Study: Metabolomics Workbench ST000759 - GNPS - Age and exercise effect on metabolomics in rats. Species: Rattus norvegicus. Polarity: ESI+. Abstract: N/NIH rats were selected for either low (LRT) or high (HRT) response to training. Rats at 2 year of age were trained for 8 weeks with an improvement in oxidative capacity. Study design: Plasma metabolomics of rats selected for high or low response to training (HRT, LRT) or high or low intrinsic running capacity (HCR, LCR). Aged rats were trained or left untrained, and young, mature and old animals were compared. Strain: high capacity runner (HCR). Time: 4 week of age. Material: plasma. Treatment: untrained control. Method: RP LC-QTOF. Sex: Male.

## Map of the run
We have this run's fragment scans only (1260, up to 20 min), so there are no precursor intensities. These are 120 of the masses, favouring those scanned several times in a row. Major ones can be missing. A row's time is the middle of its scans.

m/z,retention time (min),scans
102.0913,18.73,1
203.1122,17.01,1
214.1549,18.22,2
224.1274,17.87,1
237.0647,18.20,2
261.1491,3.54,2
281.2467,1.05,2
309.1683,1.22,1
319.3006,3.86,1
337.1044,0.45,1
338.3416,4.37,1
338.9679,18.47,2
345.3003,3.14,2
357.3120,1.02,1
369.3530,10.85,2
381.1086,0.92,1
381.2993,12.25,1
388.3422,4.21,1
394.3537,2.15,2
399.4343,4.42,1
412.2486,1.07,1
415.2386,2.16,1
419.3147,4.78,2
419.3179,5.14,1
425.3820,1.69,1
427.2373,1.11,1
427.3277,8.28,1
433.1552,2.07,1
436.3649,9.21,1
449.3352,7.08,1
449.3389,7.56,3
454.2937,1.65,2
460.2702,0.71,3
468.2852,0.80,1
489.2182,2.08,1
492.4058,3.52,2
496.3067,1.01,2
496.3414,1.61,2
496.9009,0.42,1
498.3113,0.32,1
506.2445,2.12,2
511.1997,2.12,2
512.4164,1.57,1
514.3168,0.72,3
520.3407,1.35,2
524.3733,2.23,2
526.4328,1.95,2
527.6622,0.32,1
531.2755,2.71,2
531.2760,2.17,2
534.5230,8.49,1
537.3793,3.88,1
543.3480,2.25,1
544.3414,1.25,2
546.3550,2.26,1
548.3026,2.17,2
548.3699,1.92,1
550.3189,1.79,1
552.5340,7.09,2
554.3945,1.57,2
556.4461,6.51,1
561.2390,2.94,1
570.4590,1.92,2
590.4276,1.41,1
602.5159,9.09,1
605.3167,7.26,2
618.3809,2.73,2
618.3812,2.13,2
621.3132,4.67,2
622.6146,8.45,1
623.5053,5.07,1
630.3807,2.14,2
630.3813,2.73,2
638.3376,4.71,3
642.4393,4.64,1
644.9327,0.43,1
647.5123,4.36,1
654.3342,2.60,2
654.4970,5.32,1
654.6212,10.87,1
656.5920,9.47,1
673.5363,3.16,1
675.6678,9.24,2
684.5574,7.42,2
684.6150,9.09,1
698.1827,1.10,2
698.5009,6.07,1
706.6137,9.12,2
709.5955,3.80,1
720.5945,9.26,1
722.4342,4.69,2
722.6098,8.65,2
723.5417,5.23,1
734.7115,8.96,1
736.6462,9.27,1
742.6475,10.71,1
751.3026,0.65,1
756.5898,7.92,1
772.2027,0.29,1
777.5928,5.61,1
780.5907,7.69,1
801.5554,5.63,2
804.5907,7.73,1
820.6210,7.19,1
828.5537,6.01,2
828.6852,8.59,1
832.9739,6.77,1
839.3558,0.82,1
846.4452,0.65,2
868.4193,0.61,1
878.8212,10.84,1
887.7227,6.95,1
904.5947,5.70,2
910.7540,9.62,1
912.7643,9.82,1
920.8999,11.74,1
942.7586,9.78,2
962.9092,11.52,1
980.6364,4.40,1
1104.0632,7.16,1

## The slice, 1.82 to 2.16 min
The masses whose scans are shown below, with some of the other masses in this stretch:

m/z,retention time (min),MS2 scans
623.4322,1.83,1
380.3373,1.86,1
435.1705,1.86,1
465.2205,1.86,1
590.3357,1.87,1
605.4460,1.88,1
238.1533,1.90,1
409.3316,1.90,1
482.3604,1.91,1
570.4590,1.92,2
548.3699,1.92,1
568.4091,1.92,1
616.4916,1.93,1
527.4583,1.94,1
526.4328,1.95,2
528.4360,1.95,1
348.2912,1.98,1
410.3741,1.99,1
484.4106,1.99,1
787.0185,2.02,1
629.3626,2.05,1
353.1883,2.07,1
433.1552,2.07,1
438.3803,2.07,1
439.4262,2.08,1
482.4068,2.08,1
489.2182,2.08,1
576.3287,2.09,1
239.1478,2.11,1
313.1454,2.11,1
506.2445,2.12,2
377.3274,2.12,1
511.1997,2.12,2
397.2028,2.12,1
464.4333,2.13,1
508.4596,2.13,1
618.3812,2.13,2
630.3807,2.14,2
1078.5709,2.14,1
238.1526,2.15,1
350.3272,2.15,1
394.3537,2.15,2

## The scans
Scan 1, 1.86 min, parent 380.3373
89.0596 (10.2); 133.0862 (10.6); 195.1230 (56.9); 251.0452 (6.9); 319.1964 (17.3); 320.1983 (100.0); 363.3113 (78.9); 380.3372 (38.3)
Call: The ion is C20H46NO5+. Confidence 0.99. Class: Organooxygen compounds.
Peaks: 195.1230 C8H19O5+ | 363.3113 C20H43O5+ | 380.3372 precursor

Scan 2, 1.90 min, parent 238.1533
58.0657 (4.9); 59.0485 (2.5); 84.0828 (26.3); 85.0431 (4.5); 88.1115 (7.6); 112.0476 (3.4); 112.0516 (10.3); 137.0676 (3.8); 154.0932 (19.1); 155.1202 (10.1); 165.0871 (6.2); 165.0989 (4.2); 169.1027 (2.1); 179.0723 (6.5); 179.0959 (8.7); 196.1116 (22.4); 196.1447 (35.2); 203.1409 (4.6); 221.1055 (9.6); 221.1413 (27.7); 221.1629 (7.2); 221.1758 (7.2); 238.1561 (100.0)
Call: By mass alone: 88.1115 C5H14N+, 59.0485 C3H7O+, 58.0657 C3H8N+. No formula scored well. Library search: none.

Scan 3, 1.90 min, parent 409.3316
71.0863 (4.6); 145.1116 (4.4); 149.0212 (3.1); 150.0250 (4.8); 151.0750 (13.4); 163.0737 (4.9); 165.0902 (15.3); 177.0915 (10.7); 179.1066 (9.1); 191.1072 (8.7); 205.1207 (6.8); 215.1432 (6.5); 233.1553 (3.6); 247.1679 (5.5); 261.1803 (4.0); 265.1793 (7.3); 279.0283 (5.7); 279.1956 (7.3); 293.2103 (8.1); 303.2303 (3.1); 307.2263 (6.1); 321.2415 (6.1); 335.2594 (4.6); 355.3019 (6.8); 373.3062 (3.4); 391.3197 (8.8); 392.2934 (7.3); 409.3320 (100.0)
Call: Tentative composition C25H45O4+. This scan alone may not settle the call. Confidence 0.82.
Peaks: 71.0863 C5H11+ | 151.0750 C9H11O2+ | 165.0902 C10H13O2+ | 177.0915 C11H13O2+ | 179.1066 C11H15O2+ | 191.1072 C12H15O2+ | 215.1432 C15H19O+ | 265.1793 C16H25O3+ | 279.1956 C17H27O3+ | 293.2103 C18H29O3+ | 307.2263 C19H31O3+ | 321.2415 C20H33O3+ | 335.2594 C21H35O3+ | 355.3019 C25H39O+ | 391.3197 C25H43O3+ | 409.3320 precursor

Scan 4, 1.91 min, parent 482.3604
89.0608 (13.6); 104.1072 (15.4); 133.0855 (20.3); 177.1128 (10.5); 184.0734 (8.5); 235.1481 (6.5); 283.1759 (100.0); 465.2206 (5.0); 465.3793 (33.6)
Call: Tentative composition C24H53NO6P+.

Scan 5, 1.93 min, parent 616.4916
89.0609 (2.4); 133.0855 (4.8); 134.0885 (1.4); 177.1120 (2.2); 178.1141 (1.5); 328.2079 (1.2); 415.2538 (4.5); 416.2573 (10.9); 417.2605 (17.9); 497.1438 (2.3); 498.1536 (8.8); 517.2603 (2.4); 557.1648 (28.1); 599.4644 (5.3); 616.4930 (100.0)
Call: Tentative composition C31H68NO10+. The selected precursor is its M+2 isotope peak.

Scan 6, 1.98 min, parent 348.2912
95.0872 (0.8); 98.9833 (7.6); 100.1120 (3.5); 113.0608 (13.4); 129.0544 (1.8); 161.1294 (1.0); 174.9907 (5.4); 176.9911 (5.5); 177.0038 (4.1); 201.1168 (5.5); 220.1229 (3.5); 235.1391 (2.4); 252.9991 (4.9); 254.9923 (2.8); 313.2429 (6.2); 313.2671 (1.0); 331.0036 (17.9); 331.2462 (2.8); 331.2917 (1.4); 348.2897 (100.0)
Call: Tentative composition C22H38NO2+. This scan alone may not settle the call.

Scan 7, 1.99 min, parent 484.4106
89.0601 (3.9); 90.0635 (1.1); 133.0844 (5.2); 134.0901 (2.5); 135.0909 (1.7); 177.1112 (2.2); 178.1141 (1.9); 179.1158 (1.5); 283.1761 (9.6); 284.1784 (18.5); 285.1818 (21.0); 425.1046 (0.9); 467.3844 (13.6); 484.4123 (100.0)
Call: Losses from the precursor: NH3 to 467.3844. By mass alone: 89.0601 C4H9O2+. No formula scored well. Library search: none.

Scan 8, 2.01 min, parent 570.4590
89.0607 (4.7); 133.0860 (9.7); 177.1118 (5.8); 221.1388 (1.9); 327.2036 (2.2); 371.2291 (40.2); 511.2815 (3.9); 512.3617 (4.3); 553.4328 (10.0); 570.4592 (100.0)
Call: Likely formula C29H60O9 ([M+NH4]+, ion C29H64NO9+). Confidence 0.96.
Peaks: 89.0607 C4H9O2+ | 133.0860 C6H13O3+ | 177.1118 C8H17O4+ | 221.1388 C10H21O5+ | 327.2036 C14H31O8+ | 371.2291 C16H35O9+ | 553.4328 C29H61O9+ | 570.4592 precursor
Possible structures for C29H60O9 [M+NH4]+ (probability): CCCCCCCCCCCC(C)OCCOCCOCCOCCOCCOCCOCCOCCO, p=23% | CCCCCCCCCCCCCOCCOCCOCCOCCOCCOCCOCCOCCO, p=6% | CCCCCCC(CCCCCC)OCCOCCOCCOCCOCCOCCOCCOCCO (in silico), p=3% | not listed, p=68%

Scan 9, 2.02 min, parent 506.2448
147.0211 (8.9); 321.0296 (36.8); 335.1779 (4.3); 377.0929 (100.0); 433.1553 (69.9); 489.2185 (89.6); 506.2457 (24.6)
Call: Likely formula C23H38O7P2 ([M+NH4]+, ion C23H42NO7P2+). Confidence 0.81.
Peaks: 147.0211 C5H8O3P+ | 321.0296 C11H15O7P2+ | 335.1779 C19H28O3P+ | 377.0929 C15H23O7P2+ | 433.1553 C19H31O7P2+ | 489.2185 C23H39O7P2+ | 506.2457 precursor
Possible structures for C23H38O7P2 [M+NH4]+ (probability): CC(C)(C)c1cc(C(C)(C)C)c(OP2OCC3(CO2)COP(=O)(O)OC3)c(C(C)(C)C)c1 (in silico), p=18% | not listed, p=82%

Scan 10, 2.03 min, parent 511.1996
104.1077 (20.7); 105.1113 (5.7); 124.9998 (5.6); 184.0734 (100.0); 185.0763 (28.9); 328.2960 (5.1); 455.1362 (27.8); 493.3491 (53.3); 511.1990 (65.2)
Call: Elutes with scan 9, and the two masses fit one molecule, C23H38O7P2, as [M+NH4]+ there and [M+Na]+ here. Going by this scan only: Losses from the precursor: C4H8 to 455.1362. By mass alone: 104.1077 C5H14NO+. No formula scored well. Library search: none.

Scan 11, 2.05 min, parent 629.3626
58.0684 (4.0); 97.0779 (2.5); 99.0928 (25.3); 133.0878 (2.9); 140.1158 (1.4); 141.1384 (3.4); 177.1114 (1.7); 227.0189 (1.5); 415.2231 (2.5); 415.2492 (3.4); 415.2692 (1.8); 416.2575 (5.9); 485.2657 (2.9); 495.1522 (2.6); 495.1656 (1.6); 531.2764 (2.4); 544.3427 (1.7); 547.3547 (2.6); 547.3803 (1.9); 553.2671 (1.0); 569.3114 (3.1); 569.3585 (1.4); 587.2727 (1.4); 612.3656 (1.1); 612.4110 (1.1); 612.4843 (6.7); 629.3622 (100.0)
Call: By mass alone: 141.1384 C8H17N2+, 99.0928 C5H11N2+. No formula scored well. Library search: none.

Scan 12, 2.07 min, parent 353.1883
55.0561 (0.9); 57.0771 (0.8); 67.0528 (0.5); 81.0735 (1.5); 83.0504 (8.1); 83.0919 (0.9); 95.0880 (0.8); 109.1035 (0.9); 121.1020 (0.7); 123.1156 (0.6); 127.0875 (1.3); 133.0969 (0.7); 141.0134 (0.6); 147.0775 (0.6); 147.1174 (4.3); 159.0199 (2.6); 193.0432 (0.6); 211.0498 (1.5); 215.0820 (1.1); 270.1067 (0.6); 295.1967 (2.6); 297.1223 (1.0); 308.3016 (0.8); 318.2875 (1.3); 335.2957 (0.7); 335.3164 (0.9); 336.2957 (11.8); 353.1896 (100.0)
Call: By mass alone: 147.1174 C11H15+, 133.0969 C5H13N2O2+, 127.0875 C6H11N2O+, 121.1020 C9H13+, 83.0504 C5H7O+. No formula scored well. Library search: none.

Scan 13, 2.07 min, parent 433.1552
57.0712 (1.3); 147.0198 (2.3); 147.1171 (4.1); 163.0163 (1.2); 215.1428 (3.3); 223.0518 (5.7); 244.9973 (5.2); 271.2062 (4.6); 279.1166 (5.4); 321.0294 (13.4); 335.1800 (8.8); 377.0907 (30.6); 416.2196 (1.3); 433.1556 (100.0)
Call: Losses from the precursor: C4H8 to 377.0907, H3PO4 to 335.1800. By mass alone: 147.1171 C11H15+. Ranked ion formulas (unconfirmed): C24H27NaO4P+ 0.09. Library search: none.

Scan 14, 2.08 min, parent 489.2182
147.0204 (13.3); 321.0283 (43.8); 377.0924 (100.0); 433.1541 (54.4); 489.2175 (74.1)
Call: Comes out with scan 9, and together they fit one molecule, C23H38O7P2, as [M+NH4]+ there and [M+H]+ here. The ion is then C23H39O7P2+.
Peaks: 147.0204 C5H8O3P+ | 321.0283 C11H15O7P2+ | 377.0924 C15H23O7P2+ | 433.1541 C19H31O7P2+ | 489.2175 precursor

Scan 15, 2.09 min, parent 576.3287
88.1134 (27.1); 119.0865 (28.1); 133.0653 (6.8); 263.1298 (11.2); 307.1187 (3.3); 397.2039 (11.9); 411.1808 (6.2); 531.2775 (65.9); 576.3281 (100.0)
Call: By mass alone: 119.0865 C9H11+, 88.1134 C5H14N+. No formula scored well. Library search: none.

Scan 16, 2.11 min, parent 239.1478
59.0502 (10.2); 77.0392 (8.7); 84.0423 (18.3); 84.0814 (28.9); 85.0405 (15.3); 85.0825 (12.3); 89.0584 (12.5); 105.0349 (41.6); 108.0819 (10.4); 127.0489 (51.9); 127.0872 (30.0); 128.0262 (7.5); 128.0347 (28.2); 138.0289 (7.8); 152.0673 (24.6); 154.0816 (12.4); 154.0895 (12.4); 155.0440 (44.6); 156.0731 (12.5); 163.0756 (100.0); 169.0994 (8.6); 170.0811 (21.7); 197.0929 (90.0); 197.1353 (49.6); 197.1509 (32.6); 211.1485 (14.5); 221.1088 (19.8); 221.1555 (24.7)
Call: By mass alone: 138.0289 C5H4N3O2+, 85.0405 C3H5N2O+, 84.0814 C5H10N+, 77.0392 C6H5+, 59.0502 C3H7O+. No formula scored well. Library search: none.

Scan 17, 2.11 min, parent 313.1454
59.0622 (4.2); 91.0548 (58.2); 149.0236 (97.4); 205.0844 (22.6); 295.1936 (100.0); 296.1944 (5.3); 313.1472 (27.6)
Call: The ion is C19H21O4+. Confidence 0.95. Class: Benzene and substituted derivatives. This scan alone may not settle the call.
Peaks: 91.0548 C7H7+ | 149.0236 C8H5O3+ | 313.1472 precursor

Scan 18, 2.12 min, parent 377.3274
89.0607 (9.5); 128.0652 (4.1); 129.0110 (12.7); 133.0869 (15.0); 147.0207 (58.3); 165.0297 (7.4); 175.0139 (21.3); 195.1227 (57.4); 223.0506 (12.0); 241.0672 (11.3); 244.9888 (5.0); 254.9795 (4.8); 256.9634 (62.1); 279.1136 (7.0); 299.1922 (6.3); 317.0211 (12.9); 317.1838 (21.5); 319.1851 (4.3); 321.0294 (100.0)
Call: Tentative composition C21H45O5+.

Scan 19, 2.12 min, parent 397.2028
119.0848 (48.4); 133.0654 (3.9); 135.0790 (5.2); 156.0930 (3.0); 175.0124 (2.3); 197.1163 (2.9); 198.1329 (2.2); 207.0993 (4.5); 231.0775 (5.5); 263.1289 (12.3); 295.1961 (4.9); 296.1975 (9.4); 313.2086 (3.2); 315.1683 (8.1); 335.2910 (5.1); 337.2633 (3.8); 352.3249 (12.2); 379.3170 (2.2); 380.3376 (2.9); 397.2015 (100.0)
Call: Likely formula C24H28O5 ([M+H]+, ion C24H29O5+). This scan alone may not settle the call. Confidence 0.80.
Peaks: 119.0848 C9H11+ | 133.0654 C9H9O+ | 197.1163 C11H17O3+ | 263.1289 C15H19O4+ | 397.2015 precursor
Possible structures for C24H30O6 [M+H-H2O]+ (probability): Dimethyldibenzylidene sorbitol, Cc1ccc(C2OC3COC(c4ccc(C)c(C)c4)OC3C(C(O)CO)O2)cc1C, p=17% | Cc1ccc(C)c(C2OC3COC(c4cc(C)ccc4C)OC3C(C(O)CO)O2)c1, p=4% | not listed, p=79%

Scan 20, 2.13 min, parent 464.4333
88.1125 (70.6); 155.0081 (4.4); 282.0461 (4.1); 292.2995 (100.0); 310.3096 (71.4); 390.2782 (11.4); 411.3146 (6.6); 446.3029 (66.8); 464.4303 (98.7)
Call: By mass alone: 88.1125 C5H14N+. No formula scored well. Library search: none.

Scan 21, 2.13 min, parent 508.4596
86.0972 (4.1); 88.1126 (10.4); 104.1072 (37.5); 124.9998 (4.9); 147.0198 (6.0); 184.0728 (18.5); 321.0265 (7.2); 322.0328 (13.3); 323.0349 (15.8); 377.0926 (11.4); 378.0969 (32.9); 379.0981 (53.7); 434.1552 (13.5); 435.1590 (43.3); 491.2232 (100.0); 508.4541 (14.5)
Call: Tentative composition C28H62NO6+. The call may need more than this one scan.

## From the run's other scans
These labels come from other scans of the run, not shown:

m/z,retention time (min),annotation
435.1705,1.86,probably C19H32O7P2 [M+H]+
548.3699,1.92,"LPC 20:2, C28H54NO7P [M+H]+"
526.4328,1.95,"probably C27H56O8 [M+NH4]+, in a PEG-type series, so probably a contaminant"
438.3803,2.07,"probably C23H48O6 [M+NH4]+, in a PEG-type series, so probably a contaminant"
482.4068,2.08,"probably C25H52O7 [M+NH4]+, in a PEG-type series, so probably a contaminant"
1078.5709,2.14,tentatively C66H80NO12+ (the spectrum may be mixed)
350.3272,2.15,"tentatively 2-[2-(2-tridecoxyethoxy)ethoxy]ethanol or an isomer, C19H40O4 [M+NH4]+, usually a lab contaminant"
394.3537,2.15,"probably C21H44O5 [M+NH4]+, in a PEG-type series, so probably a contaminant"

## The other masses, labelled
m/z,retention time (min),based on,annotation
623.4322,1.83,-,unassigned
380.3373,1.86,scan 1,C20H46NO5+
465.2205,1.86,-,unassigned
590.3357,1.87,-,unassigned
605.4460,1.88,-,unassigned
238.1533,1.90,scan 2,unassigned
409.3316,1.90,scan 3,tentatively C25H45O4+
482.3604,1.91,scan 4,tentatively C24H53NO6P+
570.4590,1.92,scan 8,"probably C29H60O9 [M+NH4]+, in a PEG-type series, so probably a contaminant"
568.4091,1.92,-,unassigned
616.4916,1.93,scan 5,perhaps an isotope peak of C31H68NO10+
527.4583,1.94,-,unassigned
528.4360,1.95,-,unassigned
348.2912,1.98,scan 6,tentatively C22H38NO2+
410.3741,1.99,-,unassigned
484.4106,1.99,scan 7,unassigned
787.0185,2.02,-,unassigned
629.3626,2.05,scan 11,unassigned
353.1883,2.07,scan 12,unassigned
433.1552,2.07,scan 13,unassigned
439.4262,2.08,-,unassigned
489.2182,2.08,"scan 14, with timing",probably [M+H]+ of the molecule that gives 506.2445 (C23H38O7P2)
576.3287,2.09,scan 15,unassigned
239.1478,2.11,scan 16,unassigned
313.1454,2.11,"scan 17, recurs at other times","probably C19H21O4+ (perhaps background, or a peak's tail)"
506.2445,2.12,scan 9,probably C23H38O7P2 [M+NH4]+
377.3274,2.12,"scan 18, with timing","probably [M+H]+ of the molecule that gives 394.3537 (C21H44O5), in a PEG-type series, so probably a contaminant"
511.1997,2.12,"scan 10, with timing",probably [M+Na]+ of the molecule that gives 506.2445 (C23H38O7P2)
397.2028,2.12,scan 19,probably C24H28O5 [M+H]+
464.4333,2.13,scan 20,unassigned
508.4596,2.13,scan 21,tentatively C28H62NO6+
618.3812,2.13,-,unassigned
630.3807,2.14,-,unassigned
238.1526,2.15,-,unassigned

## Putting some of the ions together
- At 2.12 min, 3 masses probably come from one molecule, C23H38O7P2: 506.2445 [M+NH4]+, 489.2182 [M+H]+ and 511.1997 [M+Na]+.
- At 2.15 min, 2 masses probably come from one molecule, C21H44O5, in a PEG-type series, so probably a contaminant: 394.3537 [M+NH4]+ and 377.3274 [M+H]+.